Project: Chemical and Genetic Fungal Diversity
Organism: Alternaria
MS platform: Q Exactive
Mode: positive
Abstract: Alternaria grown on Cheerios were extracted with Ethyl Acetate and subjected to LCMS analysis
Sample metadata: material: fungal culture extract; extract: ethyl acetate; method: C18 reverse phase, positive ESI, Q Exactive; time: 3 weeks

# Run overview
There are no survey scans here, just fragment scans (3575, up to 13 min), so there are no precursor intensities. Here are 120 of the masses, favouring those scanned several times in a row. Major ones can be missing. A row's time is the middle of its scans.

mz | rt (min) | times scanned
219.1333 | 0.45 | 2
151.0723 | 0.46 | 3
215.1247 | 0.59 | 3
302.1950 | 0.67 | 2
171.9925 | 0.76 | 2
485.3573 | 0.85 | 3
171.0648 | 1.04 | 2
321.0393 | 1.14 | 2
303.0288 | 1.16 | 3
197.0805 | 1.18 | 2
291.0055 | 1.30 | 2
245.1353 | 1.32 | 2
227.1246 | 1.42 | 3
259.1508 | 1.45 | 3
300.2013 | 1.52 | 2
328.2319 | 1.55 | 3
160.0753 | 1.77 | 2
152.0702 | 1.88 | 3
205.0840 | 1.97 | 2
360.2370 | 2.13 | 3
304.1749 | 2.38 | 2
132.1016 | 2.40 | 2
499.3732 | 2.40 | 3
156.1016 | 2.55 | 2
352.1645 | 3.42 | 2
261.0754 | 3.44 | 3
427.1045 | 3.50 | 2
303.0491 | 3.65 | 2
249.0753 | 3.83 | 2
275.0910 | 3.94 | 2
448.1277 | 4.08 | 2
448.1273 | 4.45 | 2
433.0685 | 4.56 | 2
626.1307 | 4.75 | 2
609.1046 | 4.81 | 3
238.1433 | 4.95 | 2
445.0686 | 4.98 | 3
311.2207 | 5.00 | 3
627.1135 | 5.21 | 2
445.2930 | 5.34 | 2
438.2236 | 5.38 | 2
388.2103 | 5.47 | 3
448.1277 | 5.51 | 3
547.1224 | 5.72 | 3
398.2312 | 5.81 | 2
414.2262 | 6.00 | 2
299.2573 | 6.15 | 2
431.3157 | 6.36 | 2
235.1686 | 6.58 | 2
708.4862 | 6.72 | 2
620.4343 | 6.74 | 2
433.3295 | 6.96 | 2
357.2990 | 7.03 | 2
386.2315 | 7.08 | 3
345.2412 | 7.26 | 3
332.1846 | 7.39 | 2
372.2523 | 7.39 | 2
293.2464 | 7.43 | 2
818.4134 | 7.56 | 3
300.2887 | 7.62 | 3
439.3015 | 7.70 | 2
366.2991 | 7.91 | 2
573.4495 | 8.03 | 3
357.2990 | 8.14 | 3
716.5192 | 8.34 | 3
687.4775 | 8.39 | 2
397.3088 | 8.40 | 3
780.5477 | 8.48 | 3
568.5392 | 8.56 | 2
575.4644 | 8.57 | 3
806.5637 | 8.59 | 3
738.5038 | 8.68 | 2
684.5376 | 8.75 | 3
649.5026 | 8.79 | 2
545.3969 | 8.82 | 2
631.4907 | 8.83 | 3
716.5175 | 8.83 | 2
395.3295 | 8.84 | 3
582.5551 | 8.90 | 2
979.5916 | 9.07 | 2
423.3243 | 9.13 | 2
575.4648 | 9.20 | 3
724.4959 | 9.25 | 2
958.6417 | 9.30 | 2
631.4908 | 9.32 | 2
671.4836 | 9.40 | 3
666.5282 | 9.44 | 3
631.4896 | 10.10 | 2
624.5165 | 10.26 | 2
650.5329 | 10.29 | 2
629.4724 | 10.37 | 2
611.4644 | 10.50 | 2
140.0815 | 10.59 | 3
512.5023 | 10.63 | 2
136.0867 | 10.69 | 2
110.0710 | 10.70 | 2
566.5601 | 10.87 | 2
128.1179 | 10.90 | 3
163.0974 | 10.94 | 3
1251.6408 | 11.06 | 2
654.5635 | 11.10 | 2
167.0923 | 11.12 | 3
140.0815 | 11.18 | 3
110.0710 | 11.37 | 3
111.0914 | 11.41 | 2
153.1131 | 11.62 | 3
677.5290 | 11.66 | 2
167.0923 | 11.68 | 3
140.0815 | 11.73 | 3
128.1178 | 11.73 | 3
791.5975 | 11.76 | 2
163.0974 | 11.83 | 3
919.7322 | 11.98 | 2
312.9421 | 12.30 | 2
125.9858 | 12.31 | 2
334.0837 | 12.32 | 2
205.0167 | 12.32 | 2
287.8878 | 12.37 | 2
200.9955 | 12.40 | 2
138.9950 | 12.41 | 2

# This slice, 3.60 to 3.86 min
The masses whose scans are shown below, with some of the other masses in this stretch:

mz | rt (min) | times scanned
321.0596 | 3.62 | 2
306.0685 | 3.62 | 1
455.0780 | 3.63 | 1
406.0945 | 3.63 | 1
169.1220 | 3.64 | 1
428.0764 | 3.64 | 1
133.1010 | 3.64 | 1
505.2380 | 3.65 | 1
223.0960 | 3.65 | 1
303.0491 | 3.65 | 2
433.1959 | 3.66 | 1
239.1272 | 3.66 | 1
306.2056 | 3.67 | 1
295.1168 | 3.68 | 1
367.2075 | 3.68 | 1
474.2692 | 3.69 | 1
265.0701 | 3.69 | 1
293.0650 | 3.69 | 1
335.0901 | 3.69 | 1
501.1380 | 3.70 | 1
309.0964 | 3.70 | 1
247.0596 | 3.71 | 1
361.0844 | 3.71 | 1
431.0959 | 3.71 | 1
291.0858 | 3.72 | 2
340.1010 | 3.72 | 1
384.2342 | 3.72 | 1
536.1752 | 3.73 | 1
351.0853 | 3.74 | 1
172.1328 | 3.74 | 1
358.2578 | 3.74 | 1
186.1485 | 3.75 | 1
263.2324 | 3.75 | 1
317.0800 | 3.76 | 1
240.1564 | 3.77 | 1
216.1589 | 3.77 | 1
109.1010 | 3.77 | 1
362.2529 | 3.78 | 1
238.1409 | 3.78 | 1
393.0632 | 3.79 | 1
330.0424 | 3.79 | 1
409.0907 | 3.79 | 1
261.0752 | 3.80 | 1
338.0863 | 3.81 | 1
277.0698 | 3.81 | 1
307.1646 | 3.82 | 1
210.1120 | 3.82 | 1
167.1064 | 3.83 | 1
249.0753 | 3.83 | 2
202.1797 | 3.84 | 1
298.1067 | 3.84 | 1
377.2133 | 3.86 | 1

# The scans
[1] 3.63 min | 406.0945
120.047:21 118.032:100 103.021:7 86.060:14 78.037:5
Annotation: Best ion formula, uncertain: C19H20NO7S+. Confidence 0.68.
Assigned peaks: 120.047 = C4H10NOS+; 118.032 = C4H8NOS+; 103.021 = C4H7OS+; 86.060 = C4H8NO+; 78.037 = C2H8NS+

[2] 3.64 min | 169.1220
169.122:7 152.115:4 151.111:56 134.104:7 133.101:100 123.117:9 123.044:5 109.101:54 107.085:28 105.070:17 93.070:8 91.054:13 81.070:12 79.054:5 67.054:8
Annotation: Ion formula C10H17O2+; adduct and structure open. Confidence 1.00.
Assigned peaks: 169.122 = precursor; 151.111 = C10H15O+; 133.101 = C10H13+; 123.117 = C9H15+; 109.101 = C8H13+; 107.085 = C8H11+; 105.070 = C8H9+; 93.070 = C7H9+; 91.054 = C7H7+; 81.070 = C6H9+; 79.054 = C6H7+; 67.054 = C5H7+

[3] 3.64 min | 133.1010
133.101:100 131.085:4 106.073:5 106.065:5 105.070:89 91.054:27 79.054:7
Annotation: Ion formula C10H13+; adduct and structure open. Confidence 1.00.
Assigned peaks: 133.101 = precursor; 105.070 = C8H9+; 91.054 = C7H7+; 79.054 = C6H7+

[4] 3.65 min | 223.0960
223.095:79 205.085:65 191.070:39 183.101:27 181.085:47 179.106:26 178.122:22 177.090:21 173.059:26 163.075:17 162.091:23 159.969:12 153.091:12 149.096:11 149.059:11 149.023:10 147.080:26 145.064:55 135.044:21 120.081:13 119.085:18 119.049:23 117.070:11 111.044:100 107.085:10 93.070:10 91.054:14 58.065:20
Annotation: Ion C12H15O4+; neutral C12H14O4, RDBE 6; structure open.
Assigned peaks: 223.095 = precursor; 205.085 = C12H13O3+; 191.070 = C11H11O3+; 181.085 = C10H13O3+; 179.106 = C11H15O2+; 177.090 = C11H13O2+; 173.059 = C11H9O2+; 163.075 = C10H11O2+; 153.091 = C9H13O2+; 149.096 = C10H13O+; 149.059 = C9H9O2+; 149.023 = C8H5O3+; 147.080 = C10H11O+; 145.064 = C10H9O+; 135.044 = C8H7O2+; 119.085 = C9H11+; 119.049 = C8H7O+; 117.070 = C9H9+; 111.044 = C6H7O2+; 107.085 = C8H11+; 93.070 = C7H9+; 91.054 = C7H7+

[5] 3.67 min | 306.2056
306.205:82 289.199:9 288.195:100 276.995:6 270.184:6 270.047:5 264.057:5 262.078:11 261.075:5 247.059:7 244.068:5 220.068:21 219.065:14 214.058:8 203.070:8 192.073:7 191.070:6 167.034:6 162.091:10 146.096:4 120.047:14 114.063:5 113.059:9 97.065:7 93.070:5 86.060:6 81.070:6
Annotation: Ion formula C18H28NO3+; adduct and structure open. Confidence 0.97.
Assigned peaks: 306.205 = precursor; 288.195 = C18H26NO2+; 270.184 = C18H24NO+; 191.070 = C11H11O3+; 162.091 = C10H12NO+; 146.096 = C10H12N+; 113.059 = C6H9O2+; 97.065 = C6H9O+; 93.070 = C7H9+; 86.060 = C4H8NO+; 81.070 = C6H9+

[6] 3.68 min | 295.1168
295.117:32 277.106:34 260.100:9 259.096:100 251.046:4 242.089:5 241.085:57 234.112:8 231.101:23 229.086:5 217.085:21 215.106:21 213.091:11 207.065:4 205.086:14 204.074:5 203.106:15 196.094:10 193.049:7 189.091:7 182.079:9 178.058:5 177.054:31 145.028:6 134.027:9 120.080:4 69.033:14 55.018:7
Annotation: Ion C15H19O6+, likely [M+H]+ of C15H18O6; structure open. Confidence 0.96.
Assigned peaks: 295.117 = precursor; 277.106 = C15H17O5+; 259.096 = C15H15O4+; 241.085 = C15H13O3+; 231.101 = C14H15O3+; 229.086 = C14H13O3+; 217.085 = C13H13O3+; 215.106 = C14H15O2+; 213.091 = C14H13O2+; 207.065 = C11H11O4+; 205.086 = C12H13O3+; 203.106 = C13H15O2+; 193.049 = C10H9O4+; 189.091 = C12H13O2+; 177.054 = C10H9O3+; 145.028 = C9H5O2+; 69.033 = C4H5O+; 55.018 = C3H3O+
Chance of each structure for C15H18O6 [M+H]+: COc1cc(O)c2c(c1)C1CC(O)C(O)CC1(C)OC2=O: 0.29; Scytalol A, COc1cc(O)c2c(c1)C(O)C1CC(C)(O)OCC1C2=O: 0.03; something else: 0.68

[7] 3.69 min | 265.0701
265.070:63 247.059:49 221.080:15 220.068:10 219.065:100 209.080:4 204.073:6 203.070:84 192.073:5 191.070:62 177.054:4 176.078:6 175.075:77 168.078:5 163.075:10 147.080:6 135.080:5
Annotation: Ion C13H13O6+, likely [M+H]+ of C13H12O6; structure open. Confidence 0.95.
Assigned peaks: 265.070 = precursor; 247.059 = C13H11O5+; 221.080 = C12H13O4+; 219.065 = C12H11O4+; 209.080 = C11H13O4+; 203.070 = C12H11O3+; 191.070 = C11H11O3+; 177.054 = C10H9O3+; 175.075 = C11H11O2+; 163.075 = C10H11O2+; 147.080 = C10H11O+; 135.080 = C9H11O+
Chance of each structure for C13H12O6 [M+H]+: COc1cc(O)c2c(c1)C1OC(=O)CC1(C)OC2=O: 0.14; something else: 0.86

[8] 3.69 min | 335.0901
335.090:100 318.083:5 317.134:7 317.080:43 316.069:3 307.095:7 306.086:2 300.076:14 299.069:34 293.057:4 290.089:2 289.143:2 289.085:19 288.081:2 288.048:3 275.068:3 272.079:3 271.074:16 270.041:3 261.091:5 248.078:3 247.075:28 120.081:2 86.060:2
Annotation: Ion C20H15O5+, likely [M+H]+ of C20H14O5; structure open. Confidence 0.84.
Assigned peaks: 335.090 = precursor; 317.080 = C20H13O4+; 307.095 = C19H15O4+; 299.069 = C20H11O3+; 289.085 = C19H13O3+; 271.074 = C19H11O2+; 261.091 = C18H13O2+; 247.075 = C17H11O2+

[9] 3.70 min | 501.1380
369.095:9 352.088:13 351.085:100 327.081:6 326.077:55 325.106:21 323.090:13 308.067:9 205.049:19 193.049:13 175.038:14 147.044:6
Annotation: Ion C25H25O11+, likely [M+H]+ of C25H24O11; structure open. Confidence 0.75.
Assigned peaks: 369.095 = C20H17O7+; 351.085 = C20H15O6+; 326.077 = C18H14O6+•; 325.106 = C19H17O5+; 323.090 = C19H15O5+; 205.049 = C11H9O4+; 193.049 = C10H9O4+; 175.038 = C10H7O3+; 147.044 = C9H7O2+

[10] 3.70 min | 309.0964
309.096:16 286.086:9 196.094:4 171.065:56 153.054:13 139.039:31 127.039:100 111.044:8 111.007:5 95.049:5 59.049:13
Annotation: Ion C15H17O7+, likely [M+H]+ of C15H16O7; structure open. Confidence 0.86.
Assigned peaks: 309.096 = precursor; 171.065 = C8H11O4+; 153.054 = C8H9O3+; 139.039 = C7H7O3+; 127.039 = C6H7O3+; 111.044 = C6H7O2+; 111.007 = C5H3O3+; 95.049 = C6H7O+; 59.049 = C3H7O+

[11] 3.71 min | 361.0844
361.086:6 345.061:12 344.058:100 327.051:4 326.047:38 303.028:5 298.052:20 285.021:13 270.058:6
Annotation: Best ion formula, uncertain: C17H17N2O5S+. Confidence 0.65.
Assigned peaks: 361.086 = precursor; 344.058 = C17H14NO5S+; 326.047 = C17H12NO4S+; 298.052 = C16H12NO3S+; 285.021 = C15H9O4S+; 270.058 = C15H12NO2S+

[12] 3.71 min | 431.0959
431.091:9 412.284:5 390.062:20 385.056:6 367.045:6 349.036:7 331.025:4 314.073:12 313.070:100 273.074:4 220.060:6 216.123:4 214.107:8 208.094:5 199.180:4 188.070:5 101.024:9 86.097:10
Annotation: Best ion formula, uncertain: C21H19O10+. Confidence 0.86.
Assigned peaks: 431.091 = precursor; 313.070 = C17H13O6+; 273.074 = C15H13O5+

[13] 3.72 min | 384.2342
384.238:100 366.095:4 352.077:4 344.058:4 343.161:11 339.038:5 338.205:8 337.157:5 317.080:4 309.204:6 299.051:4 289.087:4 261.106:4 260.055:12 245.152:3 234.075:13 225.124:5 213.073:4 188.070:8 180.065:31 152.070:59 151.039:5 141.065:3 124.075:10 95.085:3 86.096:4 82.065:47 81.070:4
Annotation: Fragments with one fitting formula: 152.070 C8H10NO2+, 141.065 C6H9N2O2+, 124.075 C7H10NO+, 95.085 C7H11+, 86.096 C5H12N+, 82.065 C5H8N+, 81.070 C6H9+.

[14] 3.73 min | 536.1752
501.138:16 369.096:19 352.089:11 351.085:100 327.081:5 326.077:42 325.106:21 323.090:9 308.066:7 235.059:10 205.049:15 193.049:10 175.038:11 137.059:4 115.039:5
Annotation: Ion C25H30NO12+, likely [M+NH4]+ of C25H26O12; structure open. Confidence 0.93.
Assigned peaks: 501.138 = C25H25O11+; 369.096 = C20H17O7+; 326.077 = C18H14O6+•; 325.106 = C19H17O5+; 323.090 = C19H15O5+; 235.059 = C12H11O5+; 205.049 = C11H9O4+; 193.049 = C10H9O4+; 175.038 = C10H7O3+; 137.059 = C8H9O2+; 115.039 = C5H7O3+

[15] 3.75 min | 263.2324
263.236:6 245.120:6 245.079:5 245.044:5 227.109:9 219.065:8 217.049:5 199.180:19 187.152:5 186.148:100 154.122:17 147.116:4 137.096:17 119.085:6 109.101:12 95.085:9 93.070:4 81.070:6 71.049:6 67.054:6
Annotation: Fragments with one fitting formula: 71.049 C4H7O+. Formula candidates: C13H31N2O3+, score 0.27.

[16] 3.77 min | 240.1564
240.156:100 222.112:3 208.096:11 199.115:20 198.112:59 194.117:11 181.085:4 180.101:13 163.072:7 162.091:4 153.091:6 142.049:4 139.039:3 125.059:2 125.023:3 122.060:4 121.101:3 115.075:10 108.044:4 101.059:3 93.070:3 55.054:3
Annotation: Fragments with one fitting formula: 115.075 C6H11O2+, 101.059 C5H9O2+, 55.054 C4H7+.

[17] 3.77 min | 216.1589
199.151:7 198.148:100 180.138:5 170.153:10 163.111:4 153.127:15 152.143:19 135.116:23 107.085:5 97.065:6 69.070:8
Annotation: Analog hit: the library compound | CCCC(C)CC(CN)CC(=O)O | [M+H]+ | delta +27.9949 | +CO. That gives C11H21NO3 ([M+H]+). The link is tentative.
Assigned peaks: 198.148 = C11H20NO2+; 180.138 = C11H18NO+; 170.153 = C10H20NO+; 163.111 = C11H15O+; 153.127 = C10H17O+; 152.143 = C10H18N+; 135.116 = C10H15+; 107.085 = C8H11+; 97.065 = C6H9O+; 69.070 = C5H9+

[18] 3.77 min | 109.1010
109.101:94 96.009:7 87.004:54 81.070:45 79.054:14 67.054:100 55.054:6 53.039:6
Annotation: Ion formula C8H13+; adduct and structure open. Confidence 1.00.
Assigned peaks: 109.101 = precursor; 81.070 = C6H9+; 79.054 = C6H7+; 67.054 = C5H7+; 55.054 = C4H7+; 53.039 = C4H5+

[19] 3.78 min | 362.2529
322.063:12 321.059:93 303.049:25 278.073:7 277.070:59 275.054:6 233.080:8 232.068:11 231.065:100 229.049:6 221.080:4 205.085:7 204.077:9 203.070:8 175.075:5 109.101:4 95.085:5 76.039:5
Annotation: Ion formula C18H36NO6+; adduct and structure open. A better scan would help confirm this. Much of the strong signal is not assigned to this ion.

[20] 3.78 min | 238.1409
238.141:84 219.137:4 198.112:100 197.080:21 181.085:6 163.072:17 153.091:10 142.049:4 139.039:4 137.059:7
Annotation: Comes out with scan 17, and together they fit one molecule, C11H21NO3, as [M+H]+ there and [M+Na]+ here. So this ion is probably C11H21NNaO3+.

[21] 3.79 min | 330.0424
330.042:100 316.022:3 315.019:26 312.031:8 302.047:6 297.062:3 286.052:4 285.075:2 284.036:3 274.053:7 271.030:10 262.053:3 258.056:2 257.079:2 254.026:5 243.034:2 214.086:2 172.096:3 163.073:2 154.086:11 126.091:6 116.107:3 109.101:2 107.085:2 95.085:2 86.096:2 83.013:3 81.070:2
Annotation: Ion C16H12NO5S+, likely [M+H]+ of C16H11NO5S; structure open. Confidence 0.95.
Assigned peaks: 330.042 = precursor; 315.019 = C15H9NO5S+•; 312.031 = C16H10NO4S+; 302.047 = C15H12NO4S+; 297.062 = C16H11NO5+•; 286.052 = C15H12NO3S+; 284.036 = C15H10NO3S+; 274.053 = C14H12NO3S+; 271.030 = C14H9NO3S+•; 254.026 = C14H8NO2S+; 214.086 = C13H12NO2+; 83.013 = C4H3O2+

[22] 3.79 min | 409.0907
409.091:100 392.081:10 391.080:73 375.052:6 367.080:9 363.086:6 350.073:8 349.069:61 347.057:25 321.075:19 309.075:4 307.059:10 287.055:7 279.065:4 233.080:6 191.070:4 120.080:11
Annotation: Precursor loses H2O to 391.080, C2H2O to 367.080, C2H4O2 to 349.069. Fragments with one fitting formula: 120.080 C8H10N+.

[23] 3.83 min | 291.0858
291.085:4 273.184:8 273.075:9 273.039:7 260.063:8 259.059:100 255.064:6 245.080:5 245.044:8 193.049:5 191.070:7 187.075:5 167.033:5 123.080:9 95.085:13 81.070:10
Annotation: Ion C15H15O6+, likely [M+H]+ of C15H14O6; structure open. Confidence 0.92.
Assigned peaks: 291.085 = precursor; 273.075 = C15H13O5+; 259.059 = C14H11O5+; 255.064 = C15H11O4+; 245.080 = C14H13O4+; 245.044 = C13H9O5+; 193.049 = C10H9O4+; 191.070 = C11H11O3+; 187.075 = C12H11O2+; 167.033 = C8H7O4+; 123.080 = C8H11O+; 95.085 = C7H11+; 81.070 = C6H9+

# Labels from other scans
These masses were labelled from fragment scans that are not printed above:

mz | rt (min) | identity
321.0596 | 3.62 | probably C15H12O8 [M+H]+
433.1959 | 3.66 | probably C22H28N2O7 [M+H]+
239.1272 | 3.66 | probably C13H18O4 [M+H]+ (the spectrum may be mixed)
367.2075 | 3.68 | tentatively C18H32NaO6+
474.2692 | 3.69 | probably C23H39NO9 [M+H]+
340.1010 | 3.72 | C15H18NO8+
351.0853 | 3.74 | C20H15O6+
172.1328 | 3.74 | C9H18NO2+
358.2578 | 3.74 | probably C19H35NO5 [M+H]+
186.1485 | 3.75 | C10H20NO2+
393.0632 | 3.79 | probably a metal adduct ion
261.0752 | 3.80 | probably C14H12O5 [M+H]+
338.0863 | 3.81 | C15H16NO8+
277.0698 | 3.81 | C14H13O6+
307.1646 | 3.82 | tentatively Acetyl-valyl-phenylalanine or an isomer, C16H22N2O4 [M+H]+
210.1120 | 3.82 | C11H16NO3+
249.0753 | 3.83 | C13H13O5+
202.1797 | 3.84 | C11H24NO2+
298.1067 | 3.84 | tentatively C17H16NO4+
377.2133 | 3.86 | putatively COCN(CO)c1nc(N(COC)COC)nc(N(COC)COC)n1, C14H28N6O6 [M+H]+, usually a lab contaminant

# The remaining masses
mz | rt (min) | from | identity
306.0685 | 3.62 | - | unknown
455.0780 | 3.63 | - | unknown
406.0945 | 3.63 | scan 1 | tentatively C19H20NO7S+
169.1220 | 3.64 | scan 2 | C10H17O2+
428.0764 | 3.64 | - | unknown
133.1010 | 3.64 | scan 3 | C10H13+
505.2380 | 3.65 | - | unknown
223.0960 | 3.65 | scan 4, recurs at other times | C12H15O4+ (perhaps background, or a peak's tail)
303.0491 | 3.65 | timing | probably [M+H-H2O]+ of the molecule that gives 321.0596 (C15H12O8)
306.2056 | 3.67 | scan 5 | C18H28NO3+
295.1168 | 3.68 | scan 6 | probably C15H18O6 [M+H]+
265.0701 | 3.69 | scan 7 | probably C13H12O6 [M+H]+
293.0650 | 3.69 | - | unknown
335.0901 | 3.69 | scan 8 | probably C20H14O5 [M+H]+
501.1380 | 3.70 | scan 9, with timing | probably [M+H-H2O]+ of the molecule that gives 536.1752 (C25H26O12)
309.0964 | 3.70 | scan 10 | probably C15H16O7 [M+H]+
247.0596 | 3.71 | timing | probably [M+H-H2O]+ of the molecule that gives 265.0701 (C13H12O6)
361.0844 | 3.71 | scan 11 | tentatively C17H17N2O5S+
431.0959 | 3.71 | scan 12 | tentatively C21H19O10+
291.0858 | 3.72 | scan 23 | probably C15H14O6 [M+H]+
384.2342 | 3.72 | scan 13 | unknown
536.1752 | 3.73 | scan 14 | probably C25H26O12 [M+NH4]+
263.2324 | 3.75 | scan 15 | unknown
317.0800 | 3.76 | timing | probably [M+H-H2O]+ of the molecule that gives 335.0901 (C20H14O5)
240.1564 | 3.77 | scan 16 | unknown
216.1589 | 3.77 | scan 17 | probably C11H21NO3 [M+H]+
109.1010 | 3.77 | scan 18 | C8H13+
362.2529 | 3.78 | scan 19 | probably C18H36NO6+ (the spectrum may be mixed)
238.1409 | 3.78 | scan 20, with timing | probably [M+Na]+ of the molecule that gives 216.1589 (C11H21NO3)
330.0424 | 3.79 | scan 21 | probably C16H11NO5S [M+H]+
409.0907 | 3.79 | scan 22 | unknown
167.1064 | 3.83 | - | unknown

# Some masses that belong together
- At 3.62 min, 2 masses probably come from one molecule, C15H12O8: 321.0596 [M+H]+ and 303.0491 [M+H-H2O]+.
- At 3.69 min, 2 masses probably come from one molecule, C13H12O6: 265.0701 [M+H]+ and 247.0596 [M+H-H2O]+.
- At 3.69 min, 2 masses probably come from one molecule, C20H14O5: 335.0901 [M+H]+ and 317.0800 [M+H-H2O]+.
- At 3.73 min, 2 masses probably come from one molecule, C25H26O12: 536.1752 [M+NH4]+ and 501.1380 [M+H-H2O]+.
- At 3.77 min, 2 masses probably come from one molecule, C11H21NO3: 216.1589 [M+H]+ and 238.1409 [M+Na]+.